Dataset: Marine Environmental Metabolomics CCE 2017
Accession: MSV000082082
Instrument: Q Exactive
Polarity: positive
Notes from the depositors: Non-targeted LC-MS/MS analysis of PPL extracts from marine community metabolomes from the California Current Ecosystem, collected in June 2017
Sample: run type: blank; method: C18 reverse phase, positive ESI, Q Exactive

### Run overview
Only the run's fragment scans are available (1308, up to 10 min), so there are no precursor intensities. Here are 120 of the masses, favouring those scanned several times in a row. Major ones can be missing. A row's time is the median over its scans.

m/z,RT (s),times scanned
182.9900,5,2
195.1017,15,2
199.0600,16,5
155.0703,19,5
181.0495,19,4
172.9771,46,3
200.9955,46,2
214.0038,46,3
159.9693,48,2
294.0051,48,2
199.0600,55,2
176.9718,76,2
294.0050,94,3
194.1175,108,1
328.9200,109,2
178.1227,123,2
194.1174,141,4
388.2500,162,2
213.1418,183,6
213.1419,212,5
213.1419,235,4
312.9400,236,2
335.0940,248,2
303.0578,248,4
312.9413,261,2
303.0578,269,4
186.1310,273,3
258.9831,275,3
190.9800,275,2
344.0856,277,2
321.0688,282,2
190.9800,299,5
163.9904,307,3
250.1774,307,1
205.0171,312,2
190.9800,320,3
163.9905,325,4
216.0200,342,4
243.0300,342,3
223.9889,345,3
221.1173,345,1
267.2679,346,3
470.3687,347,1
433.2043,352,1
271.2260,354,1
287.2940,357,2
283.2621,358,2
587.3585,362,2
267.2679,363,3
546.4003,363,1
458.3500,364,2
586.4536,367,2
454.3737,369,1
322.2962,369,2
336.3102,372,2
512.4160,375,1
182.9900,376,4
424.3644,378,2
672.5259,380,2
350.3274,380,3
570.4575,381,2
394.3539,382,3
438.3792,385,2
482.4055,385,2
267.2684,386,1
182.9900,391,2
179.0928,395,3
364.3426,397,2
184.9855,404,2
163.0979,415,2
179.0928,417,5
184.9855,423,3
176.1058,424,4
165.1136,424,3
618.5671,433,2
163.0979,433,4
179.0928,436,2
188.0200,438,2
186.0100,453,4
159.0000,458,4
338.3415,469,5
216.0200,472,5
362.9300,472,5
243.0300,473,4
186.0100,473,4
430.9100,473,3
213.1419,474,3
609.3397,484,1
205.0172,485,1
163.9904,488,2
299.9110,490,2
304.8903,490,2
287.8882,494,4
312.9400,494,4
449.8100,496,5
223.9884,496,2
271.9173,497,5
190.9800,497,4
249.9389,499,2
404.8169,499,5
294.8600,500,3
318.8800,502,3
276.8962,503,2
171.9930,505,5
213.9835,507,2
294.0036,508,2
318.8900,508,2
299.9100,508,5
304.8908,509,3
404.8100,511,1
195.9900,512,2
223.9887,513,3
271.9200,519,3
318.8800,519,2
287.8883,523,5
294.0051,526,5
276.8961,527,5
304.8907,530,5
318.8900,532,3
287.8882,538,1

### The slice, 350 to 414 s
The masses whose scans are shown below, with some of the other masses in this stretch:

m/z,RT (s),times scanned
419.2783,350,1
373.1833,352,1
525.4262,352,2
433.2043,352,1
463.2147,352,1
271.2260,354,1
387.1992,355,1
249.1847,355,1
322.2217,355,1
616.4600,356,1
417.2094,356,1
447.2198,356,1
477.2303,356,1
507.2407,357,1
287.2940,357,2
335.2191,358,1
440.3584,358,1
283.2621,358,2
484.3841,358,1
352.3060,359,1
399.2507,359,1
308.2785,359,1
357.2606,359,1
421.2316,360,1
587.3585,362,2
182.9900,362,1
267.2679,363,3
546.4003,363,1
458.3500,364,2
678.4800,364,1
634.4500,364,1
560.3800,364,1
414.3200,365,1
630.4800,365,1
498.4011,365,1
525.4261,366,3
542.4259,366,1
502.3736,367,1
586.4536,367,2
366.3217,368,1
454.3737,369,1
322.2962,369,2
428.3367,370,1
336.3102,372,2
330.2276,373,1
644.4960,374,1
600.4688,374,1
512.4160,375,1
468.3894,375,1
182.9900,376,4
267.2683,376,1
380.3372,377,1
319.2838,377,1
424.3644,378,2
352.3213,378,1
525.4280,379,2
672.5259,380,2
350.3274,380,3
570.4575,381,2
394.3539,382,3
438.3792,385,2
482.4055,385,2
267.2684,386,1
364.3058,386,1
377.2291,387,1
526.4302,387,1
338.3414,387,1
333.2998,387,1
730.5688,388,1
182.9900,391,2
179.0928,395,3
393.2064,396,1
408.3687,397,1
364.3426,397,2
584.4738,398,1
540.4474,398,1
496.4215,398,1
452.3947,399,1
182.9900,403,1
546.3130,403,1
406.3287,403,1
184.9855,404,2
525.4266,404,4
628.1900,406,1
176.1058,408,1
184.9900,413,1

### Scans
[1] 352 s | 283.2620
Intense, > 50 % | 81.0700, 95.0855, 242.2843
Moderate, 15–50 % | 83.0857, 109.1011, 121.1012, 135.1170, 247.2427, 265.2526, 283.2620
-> Composition C18H35O2+; not identified further. Confidence 1.00.
Peaks:
  283.2620 = C18H35O2+ precursor
  265.2526 = C18H33O+
  247.2427 = C18H31+
  135.1170 = C10H15+
  121.1012 = C9H13+
  109.1011 = C8H13+
  95.0855 = C7H11+
  83.0857 = C6H11+
  81.0700 = C6H9+

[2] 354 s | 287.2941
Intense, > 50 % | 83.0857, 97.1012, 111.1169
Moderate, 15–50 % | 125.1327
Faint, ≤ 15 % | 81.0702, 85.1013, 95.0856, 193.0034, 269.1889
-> Likely formula C18H38O2 ([M+H]+, ion C18H39O2+). Confidence 0.96. Class: Fatty Acyls.
Candidates for C18H38O2 [M+H]+, with the chance of each:
  octadecane-1,7-diol, CCCCCCCCCCCC(O)CCCCCCO (7%)
  octadecane-1,12-diol, CCCCCCC(O)CCCCCCCCCCCO (7%)
  octadecane-1,8-diol, CCCCCCCCCCC(O)CCCCCCCO (6%)
  octadecane-1,11-diol, CCCCCCCC(O)CCCCCCCCCCO (5%)
  none of these (75%)
Peaks:
  125.1327 = C9H17+
  111.1169 = C8H15+
  97.1012 = C7H13+
  85.1013 = C6H13+
  83.0857 = C6H11+
  81.0702 = C6H9+

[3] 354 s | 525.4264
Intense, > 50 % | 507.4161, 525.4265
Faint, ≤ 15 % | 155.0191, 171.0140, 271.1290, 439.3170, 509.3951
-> C30H57N2O5+ fits the precursor's mass; [M+H]+ of C30H56N2O5. Structure not assigned.
Peaks:
  525.4265 = C30H57N2O5+ precursor
  509.3951 = C29H53N2O5+
  507.4161 = C30H55N2O4+
  439.3170 = C24H43N2O5+
  271.1290 = C12H19N2O5+

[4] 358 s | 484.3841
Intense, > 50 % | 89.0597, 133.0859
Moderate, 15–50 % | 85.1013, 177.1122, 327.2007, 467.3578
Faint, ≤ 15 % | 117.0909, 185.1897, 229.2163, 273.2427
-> [M+NH4]+ of C24H50O8; a weak lead is CCCCCCCCCCOCCOCCOCCOCCOCCOCCOCCO or something close to it. Confidence 0.66. Class: Organooxygen compounds.
Peaks:
  467.3578 = C24H51O8+
  327.2007 = C14H31O8+
  229.2163 = C14H29O2+
  185.1897 = C12H25O+
  177.1122 = C8H17O4+
  133.0859 = C6H13O3+
  117.0909 = C6H13O2+
  89.0597 = C4H9O2+
  85.1013 = C6H13+

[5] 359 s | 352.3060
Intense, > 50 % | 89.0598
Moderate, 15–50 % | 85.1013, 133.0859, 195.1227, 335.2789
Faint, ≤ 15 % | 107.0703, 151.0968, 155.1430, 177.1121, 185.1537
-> Likely formula C18H38O5 ([M+NH4]+, ion C18H42NO5+). Confidence 0.99.
Candidates for C18H38O5 [M+NH4]+, with the chance of each:
  2-[2-[2-(2-decoxyethoxy)ethoxy]ethoxy]ethanol, CCCCCCCCCCOCCOCCOCCOCCO (37%)
  2-[2-[2-[2-(8-methylnonoxy)ethoxy]ethoxy]ethoxy]ethanol, CC(C)CCCCCCCOCCOCCOCCOCCO (5%)
  none of these (58%)
Peaks:
  335.2789 = C18H39O5+
  195.1227 = C8H19O5+
  185.1537 = C11H21O2+
  155.1430 = C10H19O+
  151.0968 = C6H15O4+
  107.0703 = C4H11O3+
  85.1013 = C6H13+

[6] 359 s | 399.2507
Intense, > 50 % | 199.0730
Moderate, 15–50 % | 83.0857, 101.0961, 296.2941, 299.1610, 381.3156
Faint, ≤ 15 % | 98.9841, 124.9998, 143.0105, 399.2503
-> [M+H]+ of C18H39O7P, probably Tri(butoxyethyl)phosphate, CCCCOCCOP(=O)(OCCOCCCC)OCCOCCCC. Confidence 0.89. Class: Organic phosphoric acids and derivatives.
Candidates for C18H39O7P [M+H]+, with the chance of each:
  Tri(butoxyethyl)phosphate, CCCCOCCOP(=O)(OCCOCCCC)OCCOCCCC (89%)
  none of these (11%)
Peaks:
  399.2503 = C18H40O7P+ precursor
  299.1610 = C12H28O6P+
  199.0730 = C6H16O5P+
  143.0105 = C2H8O5P+
  124.9998 = C2H6O4P+
  101.0961 = C6H13O+
  98.9841 = H4O4P+
  83.0857 = C6H11+

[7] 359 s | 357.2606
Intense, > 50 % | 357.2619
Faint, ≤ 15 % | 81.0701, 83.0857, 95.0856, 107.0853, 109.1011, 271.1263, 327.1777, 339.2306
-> Appears at about the same time as scan 5, and the two masses fit one molecule, C18H38O5, as [M+NH4]+ there and [M+Na]+ here. So this ion is probably C18H38NaO5+.

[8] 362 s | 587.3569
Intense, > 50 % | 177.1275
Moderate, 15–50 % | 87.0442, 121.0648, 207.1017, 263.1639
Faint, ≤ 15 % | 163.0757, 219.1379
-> [M+H]+ of C34H50O8; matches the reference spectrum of Cc1cc(CCC(=O)OCCOCCOCCOC(=O)CCc2cc(C)c(O)c(C(C)(C)C)c2)cc(C(C)(C)C)c1O.
Peaks:
  263.1639 = C16H23O3+
  219.1379 = C14H19O2+
  207.1017 = C12H15O3+
  177.1275 = C12H17O+
  163.0757 = C10H11O2+
  121.0648 = C8H9O+
  87.0442 = C4H7O2+

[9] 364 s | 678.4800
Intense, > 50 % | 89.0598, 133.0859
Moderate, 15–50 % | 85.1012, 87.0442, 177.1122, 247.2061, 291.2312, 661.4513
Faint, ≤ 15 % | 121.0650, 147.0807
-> [M+NH4]+ of C35H64O11; a weak lead is CCCCCCCCCc1ccc(OCCOCCOCCOCCOCCOCCOCCOCCOCCOCCO)cc1 or something close to it. Confidence 0.52. Class: Phenol ethers.
Candidates for C35H64O11 [M+NH4]+, with the chance of each:
  CCCCCCCCCc1ccc(OCCOCCOCCOCCOCCOCCOCCOCCOCCOCCO)cc1 (18%)
  CCCCCCC(C)(C)c1ccc(OCCOCCOCCOCCOCCOCCOCCOCCOCCOCCO)cc1 (14%)
  CC(C)CC(C)CC(C)c1ccc(OCCOCCOCCOCCOCCOCCOCCOCCOCCOCCO)cc1 (6%)
  none of these (62%)
Peaks:
  661.4513 = C35H65O11+
  291.2312 = C19H31O2+
  247.2061 = C17H27O+
  177.1122 = C8H17O4+
  147.0807 = C10H11O+
  133.0859 = C6H13O3+
  121.0650 = C8H9O+
  89.0598 = C4H9O2+
  87.0442 = C4H7O2+
  85.1012 = C6H13+

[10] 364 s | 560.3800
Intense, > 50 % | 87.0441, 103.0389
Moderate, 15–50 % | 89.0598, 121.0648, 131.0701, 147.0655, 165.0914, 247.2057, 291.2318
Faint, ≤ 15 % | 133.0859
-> [M+NH4]+ of C29H50O9; a weak lead is CCCCCCCCCc1ccc(OCCOCCOCCOCCOCCOCCOCC(=O)O)cc1 or something close to it. Confidence 0.52.
Candidates for C29H50O9 [M+NH4]+, with the chance of each:
  CCCCCCCCCc1ccc(OCCOCCOCCOCCOCCOCCOCC(=O)O)cc1 (36%)
  CCC(C)CCC(CC)c1ccc(OCCOCCOCCOCCOCCOCCOCC(=O)O)cc1 (8%)
  none of these (56%)
Peaks:
  291.2318 = C19H31O2+
  247.2057 = C17H27O+
  165.0914 = C10H13O2+
  147.0655 = C6H11O4+
  133.0859 = C6H13O3+
  131.0701 = C6H11O3+
  121.0648 = C8H9O+
  103.0389 = C4H7O3+
  89.0598 = C4H9O2+
  87.0441 = C4H7O2+

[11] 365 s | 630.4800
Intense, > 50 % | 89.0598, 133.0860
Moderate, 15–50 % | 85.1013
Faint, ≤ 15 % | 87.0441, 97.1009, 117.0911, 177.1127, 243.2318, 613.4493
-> [M+NH4]+ of C31H64O11; a weak lead is CCCCCCCCCCCOCCOCCOCCOCCOCCOCCOCCOCCOCCOCCO or something close to it. Confidence 0.58. Class: Organooxygen compounds.
Peaks:
  613.4493 = C31H65O11+
  243.2318 = C15H31O2+
  177.1127 = C8H17O4+
  133.0860 = C6H13O3+
  117.0911 = C6H13O2+
  89.0598 = C4H9O2+
  87.0441 = C4H7O2+
  85.1013 = C6H13+

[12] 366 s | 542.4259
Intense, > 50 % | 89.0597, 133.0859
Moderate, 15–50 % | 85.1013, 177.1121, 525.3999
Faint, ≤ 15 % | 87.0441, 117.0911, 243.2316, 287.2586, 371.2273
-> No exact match. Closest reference: Polidocanol, CCCCCCCCCCCCOCCOCCOCCOCCOCCOCCOCCOCCOCCO ([M+NH4]+ 600.4681), shifted by -58.0419 (-C3H6O). That gives C27H56O9 ([M+NH4]+). The formula is firmer than the structure.
Peaks:
  525.3999 = C27H57O9+
  371.2273 = C16H35O9+
  243.2316 = C15H31O2+
  177.1121 = C8H17O4+
  133.0859 = C6H13O3+
  117.0911 = C6H13O2+
  89.0597 = C4H9O2+
  87.0441 = C4H7O2+
  85.1013 = C6H13+

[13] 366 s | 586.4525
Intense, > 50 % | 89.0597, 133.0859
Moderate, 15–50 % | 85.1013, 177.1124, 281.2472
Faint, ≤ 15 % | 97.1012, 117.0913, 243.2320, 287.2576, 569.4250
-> [M+NH4]+ of C29H60O10; a weak lead is CCCCCCCCCCCOCCOCCOCCOCCOCCOCCOCCOCCOCCO or something close to it. Confidence 0.70. Class: Organooxygen compounds.
Peaks:
  569.4250 = C29H61O10+
  287.2576 = C17H35O3+
  281.2472 = C18H33O2+
  243.2320 = C15H31O2+
  177.1124 = C8H17O4+
  133.0859 = C6H13O3+
  117.0913 = C6H13O2+
  97.1012 = C7H13+
  89.0597 = C4H9O2+
  85.1013 = C6H13+

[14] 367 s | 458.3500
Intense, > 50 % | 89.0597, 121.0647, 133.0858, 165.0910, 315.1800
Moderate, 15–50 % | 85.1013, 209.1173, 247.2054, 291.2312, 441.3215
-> Likely formula C25H44O6 ([M+NH4]+, ion C25H48NO6+). Confidence 1.00.
Candidates for C25H44O6 [M+NH4]+, with the chance of each:
  CCCCCCC(C)(C)c1ccc(OCCOCCOCCOCCOCCO)cc1 (28%)
  CCCCCCCCCc1ccc(OCCOCCOCCOCCOCCO)cc1 (14%)
  none of these (58%)
Peaks:
  441.3215 = C25H45O6+
  315.1800 = C16H27O6+
  247.2054 = C17H27O+
  209.1173 = C12H17O3+
  165.0910 = C10H13O2+
  121.0647 = C8H9O+
  85.1013 = C6H13+

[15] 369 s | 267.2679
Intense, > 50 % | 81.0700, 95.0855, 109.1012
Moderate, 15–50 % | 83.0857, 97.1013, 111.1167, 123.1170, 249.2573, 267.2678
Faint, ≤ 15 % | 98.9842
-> Composition C18H35O+; not identified further. Confidence 1.00.
Peaks:
  267.2678 = C18H35O+ precursor
  249.2573 = C18H33+
  123.1170 = C9H15+
  111.1167 = C8H15+
  109.1012 = C8H13+
  97.1013 = C7H13+
  95.0855 = C7H11+
  83.0857 = C6H11+
  81.0700 = C6H9+

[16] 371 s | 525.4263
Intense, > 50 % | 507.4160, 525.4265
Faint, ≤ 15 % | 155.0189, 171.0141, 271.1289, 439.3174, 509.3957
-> C30H57N2O5+ fits the precursor's mass; [M+H]+ of C30H56N2O5. Structure not assigned.
Peaks:
  525.4265 = C30H57N2O5+ precursor
  509.3957 = C29H53N2O5+
  507.4160 = C30H55N2O4+
  439.3174 = C24H43N2O5+
  271.1289 = C12H19N2O5+

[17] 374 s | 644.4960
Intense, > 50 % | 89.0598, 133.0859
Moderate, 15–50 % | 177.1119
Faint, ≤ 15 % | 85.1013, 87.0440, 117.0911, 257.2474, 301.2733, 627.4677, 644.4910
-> [M+NH4]+ of C32H66O11; a weak lead is CCCCCCCCCCCCOCCOCCOCCOCCOCCOCCOCCOCCOCCOCCO or something close to it. Confidence 0.67. Class: Organooxygen compounds.
Peaks:
  644.4910 = C32H70NO11+ precursor
  627.4677 = C32H67O11+
  257.2474 = C16H33O2+
  177.1119 = C8H17O4+
  133.0859 = C6H13O3+
  117.0911 = C6H13O2+
  89.0598 = C4H9O2+
  87.0440 = C4H7O2+
  85.1013 = C6H13+

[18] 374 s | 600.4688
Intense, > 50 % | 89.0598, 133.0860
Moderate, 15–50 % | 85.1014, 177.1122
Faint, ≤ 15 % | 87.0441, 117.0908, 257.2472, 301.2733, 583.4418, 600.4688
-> [M+NH4]+ of C30H62O10; a weak lead is CCCCCCCCCCOCC(C)OCC(C)OCCOCCOCCOCCOCCOCCOCCO or something close to it. Confidence 0.50. Class: Organooxygen compounds.
Peaks:
  600.4688 = C30H66NO10+ precursor
  583.4418 = C30H63O10+
  301.2733 = C18H37O3+
  257.2472 = C16H33O2+
  177.1122 = C8H17O4+
  133.0860 = C6H13O3+
  117.0908 = C6H13O2+
  89.0598 = C4H9O2+
  87.0441 = C4H7O2+
  85.1014 = C6H13+

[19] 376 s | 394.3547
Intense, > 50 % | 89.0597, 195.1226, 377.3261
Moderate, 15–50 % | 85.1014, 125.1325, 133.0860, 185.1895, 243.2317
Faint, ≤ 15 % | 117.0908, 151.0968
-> Likely formula C21H44O5 ([M+NH4]+, ion C21H48NO5+). Confidence 0.96. Class: Organooxygen compounds.
Candidates for C21H44O5 [M+NH4]+, with the chance of each:
  2-[2-[2-(2-tridecoxyethoxy)ethoxy]ethoxy]ethanol, CCCCCCCCCCCCCOCCOCCOCCOCCO (39%)
  2-[2-[2-[2-(11-methyldodecoxy)ethoxy]ethoxy]ethoxy]ethanol, CC(C)CCCCCCCCCCOCCOCCOCCOCCO (11%)
  CCCCCCCCCC(C)CCOCCOCCOCCOCCO (in silico) (3%)
  none of these (47%)
Peaks:
  377.3261 = C21H45O5+
  195.1226 = C8H19O5+
  185.1895 = C12H25O+
  151.0968 = C6H15O4+
  125.1325 = C9H17+
  117.0908 = C6H13O2+
  85.1014 = C6H13+

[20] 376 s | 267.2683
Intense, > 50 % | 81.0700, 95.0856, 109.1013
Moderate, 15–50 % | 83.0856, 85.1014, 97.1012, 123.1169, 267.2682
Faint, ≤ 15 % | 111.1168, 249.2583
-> Composition C18H35O+; not identified further. Confidence 1.00.
Peaks:
  267.2682 = C18H35O+ precursor
  249.2583 = C18H33+
  123.1169 = C9H15+
  111.1168 = C8H15+
  109.1013 = C8H13+
  97.1012 = C7H13+
  95.0856 = C7H11+
  85.1014 = C6H13+
  83.0856 = C6H11+
  81.0700 = C6H9+

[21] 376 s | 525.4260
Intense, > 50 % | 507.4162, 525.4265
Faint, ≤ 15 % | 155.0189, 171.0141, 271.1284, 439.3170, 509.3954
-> C30H57N2O5+ fits the precursor's mass; [M+H]+ of C30H56N2O5. Structure not assigned.
Peaks:
  525.4265 = C30H57N2O5+ precursor
  509.3954 = C29H53N2O5+
  507.4162 = C30H55N2O4+
  439.3170 = C24H43N2O5+
  271.1284 = C12H19N2O5+

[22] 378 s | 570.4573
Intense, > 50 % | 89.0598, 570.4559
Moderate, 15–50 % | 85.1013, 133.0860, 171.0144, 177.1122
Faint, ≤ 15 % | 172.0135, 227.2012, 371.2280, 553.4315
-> Likely formula C29H60O9 ([M+NH4]+, ion C29H64NO9+). Confidence 0.96. Class: Organooxygen compounds.
Peaks:
  570.4559 = C29H64NO9+ precursor
  553.4315 = C29H61O9+
  371.2280 = C16H35O9+
  227.2012 = C14H27O2+
  177.1122 = C8H17O4+
  133.0860 = C6H13O3+
  89.0598 = C4H9O2+
  85.1013 = C6H13+

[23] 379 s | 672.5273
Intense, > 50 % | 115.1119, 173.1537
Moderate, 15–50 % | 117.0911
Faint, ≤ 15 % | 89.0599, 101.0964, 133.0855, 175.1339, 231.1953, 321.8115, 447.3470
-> Likely formula C34H70O11 ([M+NH4]+, ion C34H74NO11+). Confidence 0.94.
Candidates for C34H70O11 [M+NH4]+, with the chance of each:
  CCCCOC(C)COC(C)COC(C)COC(C)COC(C)COC(C)COC(C)COC(C)COC(C)COC(C)CO (15%)
  CCCCOCC(C)OCC(C)OCC(C)OCC(C)OCC(C)OCC(C)OCC(C)OCC(C)OCC(C)OCC(C)O (in silico) (12%)
  none of these (73%)
Peaks:
  231.1953 = C13H27O3+
  175.1339 = C9H19O3+
  173.1537 = C10H21O2+
  133.0855 = C6H13O3+
  117.0911 = C6H13O2+
  115.1119 = C7H15O+
  101.0964 = C6H13O+
  89.0599 = C4H9O2+

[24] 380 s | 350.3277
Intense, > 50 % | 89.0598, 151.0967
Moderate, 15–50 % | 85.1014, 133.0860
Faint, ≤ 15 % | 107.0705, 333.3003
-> Likely formula C19H40O4 ([M+NH4]+, ion C19H44NO4+). Confidence 0.93. Class: Organooxygen compounds.
Candidates for C19H40O4 [M+NH4]+, with the chance of each:
  2-[2-(2-tridecoxyethoxy)ethoxy]ethanol, CCCCCCCCCCCCCOCCOCCOCCO (50%)
  2-[2-(2-tridecan-2-yloxyethoxy)ethoxy]ethanol, CCCCCCCCCCCC(C)OCCOCCOCCO (9%)
  none of these (41%)
Peaks:
  333.3003 = C19H41O4+
  151.0967 = C6H15O4+
  107.0705 = C4H11O3+
  85.1014 = C6H13+

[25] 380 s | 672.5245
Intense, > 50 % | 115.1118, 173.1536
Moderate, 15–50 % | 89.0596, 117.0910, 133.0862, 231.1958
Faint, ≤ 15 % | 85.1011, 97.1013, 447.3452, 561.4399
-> Likely formula C34H70O11 ([M+NH4]+, ion C34H74NO11+). Confidence 0.93. Class: Organooxygen compounds.
Candidates for C34H70O11 [M+NH4]+, with the chance of each:
  CCCCOC(C)COC(C)COC(C)COC(C)COC(C)COC(C)COC(C)COC(C)COC(C)COC(C)CO (15%)
  CCCCOCC(C)OCC(C)OCC(C)OCC(C)OCC(C)OCC(C)OCC(C)OCC(C)OCC(C)OCC(C)O (in silico) (12%)
  none of these (73%)
Peaks:
  231.1958 = C13H27O3+
  173.1536 = C10H21O2+
  133.0862 = C6H13O3+
  117.0910 = C6H13O2+
  115.1118 = C7H15O+
  97.1013 = C7H13+
  89.0596 = C4H9O2+
  85.1011 = C6H13+

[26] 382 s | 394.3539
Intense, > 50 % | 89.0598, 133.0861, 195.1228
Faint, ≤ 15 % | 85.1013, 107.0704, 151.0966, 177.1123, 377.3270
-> Likely formula C21H44O5 ([M+NH4]+, ion C21H48NO5+). Confidence 0.98. Class: Organooxygen compounds.
Candidates for C21H44O5 [M+NH4]+, with the chance of each:
  2-[2-[2-(2-tridecoxyethoxy)ethoxy]ethoxy]ethanol, CCCCCCCCCCCCCOCCOCCOCCOCCO (13%)
  2-[2-[2-(2-tridecan-7-yloxyethoxy)ethoxy]ethoxy]ethanol, CCCCCCC(CCCCCC)OCCOCCOCCOCCO (6%)
  CCCCCCCCCCCC(C)OCCOCCOCCOCCO (in silico) (4%)
  none of these (77%)
Peaks:
  377.3270 = C21H45O5+
  195.1228 = C8H19O5+
  151.0966 = C6H15O4+
  107.0704 = C4H11O3+
  85.1013 = C6H13+

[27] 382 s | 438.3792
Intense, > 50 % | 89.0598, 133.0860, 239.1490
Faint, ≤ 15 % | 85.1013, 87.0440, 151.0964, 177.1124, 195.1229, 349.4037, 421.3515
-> Likely formula C23H48O6 ([M+NH4]+, ion C23H52NO6+). Confidence 0.97. Class: Organooxygen compounds.
Peaks:
  421.3515 = C23H49O6+
  239.1490 = C10H23O6+
  195.1229 = C8H19O5+
  151.0964 = C6H15O4+

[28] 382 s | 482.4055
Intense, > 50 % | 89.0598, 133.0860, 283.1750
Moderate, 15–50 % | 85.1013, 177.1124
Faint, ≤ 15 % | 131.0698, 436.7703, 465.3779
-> Likely formula C25H52O7 ([M+NH4]+, ion C25H56NO7+). Confidence 0.92. Class: Organooxygen compounds.
Candidates for C25H52O7 [M+NH4]+, with the chance of each:
  CCCCCCCCCCCCCOCCOCCOCCOCCOCCOCCO (28%)
  CCCCCCCCCCCC(C)OCCOCCOCCOCCOCCOCCO (in silico) (6%)
  none of these (66%)
Peaks:
  465.3779 = C25H53O7+
  283.1750 = C12H27O7+
  85.1013 = C6H13+

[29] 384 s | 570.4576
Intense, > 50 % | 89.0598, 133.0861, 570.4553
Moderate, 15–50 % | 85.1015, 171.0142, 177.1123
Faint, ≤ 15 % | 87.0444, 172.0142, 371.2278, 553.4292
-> Likely formula C29H60O9 ([M+NH4]+, ion C29H64NO9+). Confidence 0.98. Class: Organooxygen compounds.
Peaks:
  570.4553 = C29H64NO9+ precursor
  553.4292 = C29H61O9+
  371.2278 = C16H35O9+
  177.1123 = C8H17O4+
  133.0861 = C6H13O3+
  89.0598 = C4H9O2+
  87.0444 = C4H7O2+
  85.1015 = C6H13+

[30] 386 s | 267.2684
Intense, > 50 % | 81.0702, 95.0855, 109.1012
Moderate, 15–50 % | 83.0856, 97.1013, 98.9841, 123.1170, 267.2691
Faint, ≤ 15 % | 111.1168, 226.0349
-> Composition C18H35O+; not identified further. Confidence 1.00.
Peaks:
  267.2691 = C18H35O+ precursor
  123.1170 = C9H15+
  111.1168 = C8H15+
  109.1012 = C8H13+
  97.1013 = C7H13+
  95.0855 = C7H11+
  83.0856 = C6H11+
  81.0702 = C6H9+

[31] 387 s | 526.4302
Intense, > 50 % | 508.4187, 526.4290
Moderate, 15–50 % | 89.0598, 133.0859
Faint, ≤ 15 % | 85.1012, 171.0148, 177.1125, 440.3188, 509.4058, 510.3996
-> Ion formula probably C27H60NO8+. The call may need more than this one scan. Confidence 0.55.
Peaks:
  526.4290 = C27H60NO8+ precursor
  510.3996 = C26H56NO8+
  509.4058 = C27H57O8+
  508.4187 = C27H58NO7+
  85.1012 = C6H13+

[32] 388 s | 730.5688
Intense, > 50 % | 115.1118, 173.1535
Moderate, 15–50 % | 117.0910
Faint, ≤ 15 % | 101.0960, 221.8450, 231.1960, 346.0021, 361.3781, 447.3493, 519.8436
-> Likely formula C37H76O12 ([M+NH4]+, ion C37H80NO12+). Confidence 0.90. Class: Organooxygen compounds.
Candidates for C37H76O12 [M+NH4]+, with the chance of each:
  CCCCOCC(C)OCC(C)OCC(C)OCC(C)OCC(C)OCC(C)OCC(C)OCC(C)OCC(C)OCC(C)OCC(C)O (38%)
  CCCCOC(C)COC(C)COC(C)COC(C)COC(C)COC(C)COC(C)COC(C)COC(C)COC(C)COC(C)CO (13%)
  CCCCOCCCOCCCOCCCOCCCOCCCOCCCOCCCOCCCOCCCOCCCOCCCO (3%)
  none of these (46%)
Peaks:
  231.1960 = C13H27O3+
  173.1535 = C10H21O2+
  117.0910 = C6H13O2+
  115.1118 = C7H15O+
  101.0960 = C6H13O+

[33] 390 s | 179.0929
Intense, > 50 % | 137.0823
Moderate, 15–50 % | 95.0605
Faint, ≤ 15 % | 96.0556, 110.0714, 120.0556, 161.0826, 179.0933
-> Composition C8H11N4O+; not identified further. Confidence 1.00.
Peaks:
  179.0933 = C8H11N4O+ precursor
  137.0823 = C6H9N4+
  120.0556 = C6H6N3+
  96.0556 = C4H6N3+
  95.0605 = C5H7N2+

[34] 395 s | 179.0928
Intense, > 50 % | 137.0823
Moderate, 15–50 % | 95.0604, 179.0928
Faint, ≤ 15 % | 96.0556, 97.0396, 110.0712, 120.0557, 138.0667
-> Composition C8H11N4O+; not identified further. Confidence 1.00.
Peaks:
  179.0928 = C8H11N4O+ precursor
  137.0823 = C6H9N4+
  120.0557 = C6H6N3+
  110.0712 = C5H8N3+
  95.0604 = C5H7N2+

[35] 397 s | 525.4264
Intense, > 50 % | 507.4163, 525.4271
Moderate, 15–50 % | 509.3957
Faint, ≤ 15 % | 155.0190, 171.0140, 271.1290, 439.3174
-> C30H57N2O5+ fits the precursor's mass; [M+H]+ of C30H56N2O5. Structure not assigned.
Peaks:
  525.4271 = C30H57N2O5+ precursor
  509.3957 = C29H53N2O5+
  507.4163 = C30H55N2O4+
  439.3174 = C24H43N2O5+
  271.1290 = C12H19N2O5+

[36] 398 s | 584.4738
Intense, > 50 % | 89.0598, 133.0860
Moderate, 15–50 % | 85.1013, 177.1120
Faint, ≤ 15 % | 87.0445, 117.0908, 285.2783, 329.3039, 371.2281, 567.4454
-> [M+NH4]+ of C30H62O9; a weak lead is CCCCCCCCCCCCCCOCCOCCOCCOCCOCCOCCOCCOCCO or something close to it. Confidence 0.65. Class: Organooxygen compounds.
Peaks:
  567.4454 = C30H63O9+
  285.2783 = C18H37O2+
  177.1120 = C8H17O4+
  133.0860 = C6H13O3+
  117.0908 = C6H13O2+
  89.0598 = C4H9O2+
  87.0445 = C4H7O2+
  85.1013 = C6H13+

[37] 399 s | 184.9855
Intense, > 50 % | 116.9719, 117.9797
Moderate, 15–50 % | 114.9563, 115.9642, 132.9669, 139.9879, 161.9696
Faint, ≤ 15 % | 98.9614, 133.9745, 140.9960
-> Reads as inorganic or metal-containing ion. Confidence 0.80.

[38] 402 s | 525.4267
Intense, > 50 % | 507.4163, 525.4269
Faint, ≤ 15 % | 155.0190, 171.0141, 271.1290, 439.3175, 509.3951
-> Level 4: C30H56N2O5 | [M+H]+.
Peaks:
  525.4269 = C30H57N2O5+ precursor
  509.3951 = C29H53N2O5+
  507.4163 = C30H55N2O4+
  439.3175 = C24H43N2O5+
  271.1290 = C12H19N2O5+

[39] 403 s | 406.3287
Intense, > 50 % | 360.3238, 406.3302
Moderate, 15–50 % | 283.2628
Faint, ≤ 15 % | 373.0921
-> Likely formula C23H45NO3 ([M+Na]+, ion C23H45NNaO3+). This ion alone may not settle the call. Confidence 0.88.
Peaks:
  406.3302 = C23H45NNaO3+ precursor
  360.3238 = C22H43NNaO+
  283.2628 = C18H35O2+

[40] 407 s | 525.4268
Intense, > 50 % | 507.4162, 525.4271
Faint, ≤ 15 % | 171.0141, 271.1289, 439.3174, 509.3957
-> Ion C30H57N2O5+; neutral C30H56N2O5, RDBE 4; structure open.
Peaks:
  525.4271 = C30H57N2O5+ precursor
  509.3957 = C29H53N2O5+
  507.4162 = C30H55N2O4+
  439.3174 = C24H43N2O5+
  271.1289 = C12H19N2O5+

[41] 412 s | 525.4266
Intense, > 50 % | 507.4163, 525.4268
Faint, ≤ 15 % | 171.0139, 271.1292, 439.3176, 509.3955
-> Formula only (level 4): C30H56N2O5, [M+H]+.
Peaks:
  525.4268 = C30H57N2O5+ precursor
  509.3955 = C29H53N2O5+
  507.4163 = C30H55N2O4+
  439.3176 = C24H43N2O5+
  271.1292 = C12H19N2O5+

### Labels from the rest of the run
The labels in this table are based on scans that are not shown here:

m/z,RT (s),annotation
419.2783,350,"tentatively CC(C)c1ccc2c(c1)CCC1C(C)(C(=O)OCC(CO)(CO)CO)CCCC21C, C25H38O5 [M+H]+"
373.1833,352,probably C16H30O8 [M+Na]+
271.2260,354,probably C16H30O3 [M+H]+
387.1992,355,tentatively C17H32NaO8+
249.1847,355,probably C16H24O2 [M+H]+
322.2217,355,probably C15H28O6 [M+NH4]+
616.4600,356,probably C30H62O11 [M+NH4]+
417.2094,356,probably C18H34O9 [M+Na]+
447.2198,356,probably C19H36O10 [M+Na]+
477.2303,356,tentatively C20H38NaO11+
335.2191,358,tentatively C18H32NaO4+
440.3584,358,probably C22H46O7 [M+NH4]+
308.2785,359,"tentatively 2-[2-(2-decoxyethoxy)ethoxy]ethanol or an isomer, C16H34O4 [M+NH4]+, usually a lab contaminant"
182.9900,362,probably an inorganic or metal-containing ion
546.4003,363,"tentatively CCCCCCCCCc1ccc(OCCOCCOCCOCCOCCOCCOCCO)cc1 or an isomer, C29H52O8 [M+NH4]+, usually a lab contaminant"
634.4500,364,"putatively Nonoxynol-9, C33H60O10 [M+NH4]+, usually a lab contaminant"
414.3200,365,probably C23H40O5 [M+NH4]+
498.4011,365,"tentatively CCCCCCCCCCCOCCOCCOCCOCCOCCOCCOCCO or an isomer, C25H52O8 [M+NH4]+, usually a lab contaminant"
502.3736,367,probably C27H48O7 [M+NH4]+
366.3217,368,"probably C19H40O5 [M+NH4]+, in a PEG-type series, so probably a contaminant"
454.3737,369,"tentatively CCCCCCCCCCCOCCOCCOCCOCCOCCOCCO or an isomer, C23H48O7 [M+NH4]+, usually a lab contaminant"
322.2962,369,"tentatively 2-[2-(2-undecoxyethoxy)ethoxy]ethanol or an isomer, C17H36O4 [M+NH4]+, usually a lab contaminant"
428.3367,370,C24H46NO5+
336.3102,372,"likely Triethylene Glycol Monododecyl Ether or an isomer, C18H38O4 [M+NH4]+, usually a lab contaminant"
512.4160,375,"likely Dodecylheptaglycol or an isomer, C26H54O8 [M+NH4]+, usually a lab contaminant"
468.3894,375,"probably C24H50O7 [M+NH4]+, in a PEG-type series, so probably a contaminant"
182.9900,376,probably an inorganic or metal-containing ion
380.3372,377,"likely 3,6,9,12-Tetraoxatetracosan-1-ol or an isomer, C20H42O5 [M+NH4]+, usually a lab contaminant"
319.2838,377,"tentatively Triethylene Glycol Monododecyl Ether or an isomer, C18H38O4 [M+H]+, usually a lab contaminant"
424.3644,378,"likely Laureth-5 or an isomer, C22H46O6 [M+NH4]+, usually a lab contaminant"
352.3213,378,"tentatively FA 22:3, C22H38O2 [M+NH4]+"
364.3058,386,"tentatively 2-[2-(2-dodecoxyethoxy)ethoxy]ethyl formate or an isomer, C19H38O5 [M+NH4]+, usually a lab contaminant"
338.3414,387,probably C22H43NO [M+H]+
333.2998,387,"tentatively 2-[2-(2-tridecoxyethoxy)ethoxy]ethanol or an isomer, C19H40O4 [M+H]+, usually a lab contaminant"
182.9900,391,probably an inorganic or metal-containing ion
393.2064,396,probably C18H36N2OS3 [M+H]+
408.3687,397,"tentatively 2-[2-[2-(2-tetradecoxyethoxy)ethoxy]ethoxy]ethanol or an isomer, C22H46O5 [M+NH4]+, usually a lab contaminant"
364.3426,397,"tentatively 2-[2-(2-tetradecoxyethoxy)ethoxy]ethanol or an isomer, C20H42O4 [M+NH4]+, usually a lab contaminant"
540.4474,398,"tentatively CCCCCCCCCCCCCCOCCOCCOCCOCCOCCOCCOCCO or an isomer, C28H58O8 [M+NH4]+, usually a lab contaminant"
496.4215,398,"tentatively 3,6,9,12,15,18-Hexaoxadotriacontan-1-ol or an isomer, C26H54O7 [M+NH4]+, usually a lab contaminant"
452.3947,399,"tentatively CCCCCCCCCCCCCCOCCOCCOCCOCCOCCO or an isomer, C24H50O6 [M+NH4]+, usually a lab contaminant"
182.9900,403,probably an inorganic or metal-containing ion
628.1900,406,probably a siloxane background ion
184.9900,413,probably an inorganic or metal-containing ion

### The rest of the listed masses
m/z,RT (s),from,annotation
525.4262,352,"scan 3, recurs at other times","probably C30H56N2O5 [M+H]+ (perhaps background, or a peak's tail)"
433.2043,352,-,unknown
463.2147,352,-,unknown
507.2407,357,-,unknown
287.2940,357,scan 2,probably C18H38O2 [M+H]+
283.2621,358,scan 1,C18H35O2+
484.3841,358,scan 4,"tentatively CCCCCCCCCCOCCOCCOCCOCCOCCOCCOCCO or an isomer, C24H50O8 [M+NH4]+, usually a lab contaminant"
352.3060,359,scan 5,probably C18H38O5 [M+NH4]+
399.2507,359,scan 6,"likely Tri(butoxyethyl)phosphate, C18H39O7P [M+H]+, usually a lab contaminant"
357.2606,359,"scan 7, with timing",probably [M+Na]+ of the molecule that gives 352.3060 (C18H38O5)
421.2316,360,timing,"probably [M+Na]+ of the molecule that gives 399.2507 (likely Tri(butoxyethyl)phosphate), usually a lab contaminant"
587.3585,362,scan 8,"putatively Cc1cc(CCC(=O)OCCOCCOCCOC(=O)CCc2cc(C)c(O)c(C(C)(C)C)c2)cc(C(C)(C)C)c1O, C34H50O8 [M+H]+, usually a lab contaminant"
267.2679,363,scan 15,C18H35O+
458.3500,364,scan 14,probably C25H44O6 [M+NH4]+
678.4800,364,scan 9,"tentatively CCCCCCCCCc1ccc(OCCOCCOCCOCCOCCOCCOCCOCCOCCOCCO)cc1 or an isomer, C35H64O11 [M+NH4]+, usually a lab contaminant"
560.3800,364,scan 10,"tentatively CCCCCCCCCc1ccc(OCCOCCOCCOCCOCCOCCOCC(=O)O)cc1 or an isomer, C29H50O9 [M+NH4]+, usually a lab contaminant"
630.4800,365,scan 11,"tentatively CCCCCCCCCCCOCCOCCOCCOCCOCCOCCOCCOCCOCCOCCO or an isomer, C31H64O11 [M+NH4]+, usually a lab contaminant"
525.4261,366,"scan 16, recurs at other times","probably C30H56N2O5 [M+H]+ (perhaps background, or a peak's tail)"
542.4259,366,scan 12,"probably C27H56O9 [M+NH4]+, in a PEG-type series, so probably a contaminant"
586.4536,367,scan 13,"tentatively CCCCCCCCCCCOCCOCCOCCOCCOCCOCCOCCOCCOCCO or an isomer, C29H60O10 [M+NH4]+, usually a lab contaminant"
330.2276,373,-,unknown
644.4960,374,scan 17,"tentatively CCCCCCCCCCCCOCCOCCOCCOCCOCCOCCOCCOCCOCCOCCO or an isomer, C32H66O11 [M+NH4]+, usually a lab contaminant"
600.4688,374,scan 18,"tentatively CCCCCCCCCCOCC(C)OCC(C)OCCOCCOCCOCCOCCOCCOCCO or an isomer, C30H62O10 [M+NH4]+, usually a lab contaminant"
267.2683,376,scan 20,C18H35O+
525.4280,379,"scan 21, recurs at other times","probably C30H56N2O5 [M+H]+ (perhaps background, or a peak's tail)"
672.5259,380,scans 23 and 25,probably C34H70O11 [M+NH4]+
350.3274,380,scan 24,"probably C19H40O4 [M+NH4]+, in a PEG-type series, so probably a contaminant"
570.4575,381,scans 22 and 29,"probably C29H60O9 [M+NH4]+, in a PEG-type series, so probably a contaminant"
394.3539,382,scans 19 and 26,"probably C21H44O5 [M+NH4]+, in a PEG-type series, so probably a contaminant"
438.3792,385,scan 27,"probably C23H48O6 [M+NH4]+, in a PEG-type series, so probably a contaminant"
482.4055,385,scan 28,"probably C25H52O7 [M+NH4]+, in a PEG-type series, so probably a contaminant"
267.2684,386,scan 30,C18H35O+
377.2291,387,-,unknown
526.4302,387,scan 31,"tentatively C27H60NO8+, in a PEG-type series, so probably a contaminant"
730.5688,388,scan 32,probably C37H76O12 [M+NH4]+
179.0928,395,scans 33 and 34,C8H11N4O+
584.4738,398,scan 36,"tentatively CCCCCCCCCCCCCCOCCOCCOCCOCCOCCOCCOCCOCCO or an isomer, C30H62O9 [M+NH4]+, usually a lab contaminant"
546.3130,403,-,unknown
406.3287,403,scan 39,probably C23H45NO3 [M+Na]+
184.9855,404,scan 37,probably an inorganic or metal-containing ion
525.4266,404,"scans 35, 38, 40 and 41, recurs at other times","probably C30H56N2O5 [M+H]+ (perhaps background, or a peak's tail)"
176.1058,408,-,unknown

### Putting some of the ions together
- At 359 s, 2 masses probably come from one molecule, C18H38O5: 352.3060 [M+NH4]+ and 357.2606 [M+Na]+.
- At 359 s, 2 masses probably come from one molecule, likely Tri(butoxyethyl)phosphate (C18H39O7P), usually a lab contaminant: 399.2507 [M+H]+ and 421.2316 [M+Na]+.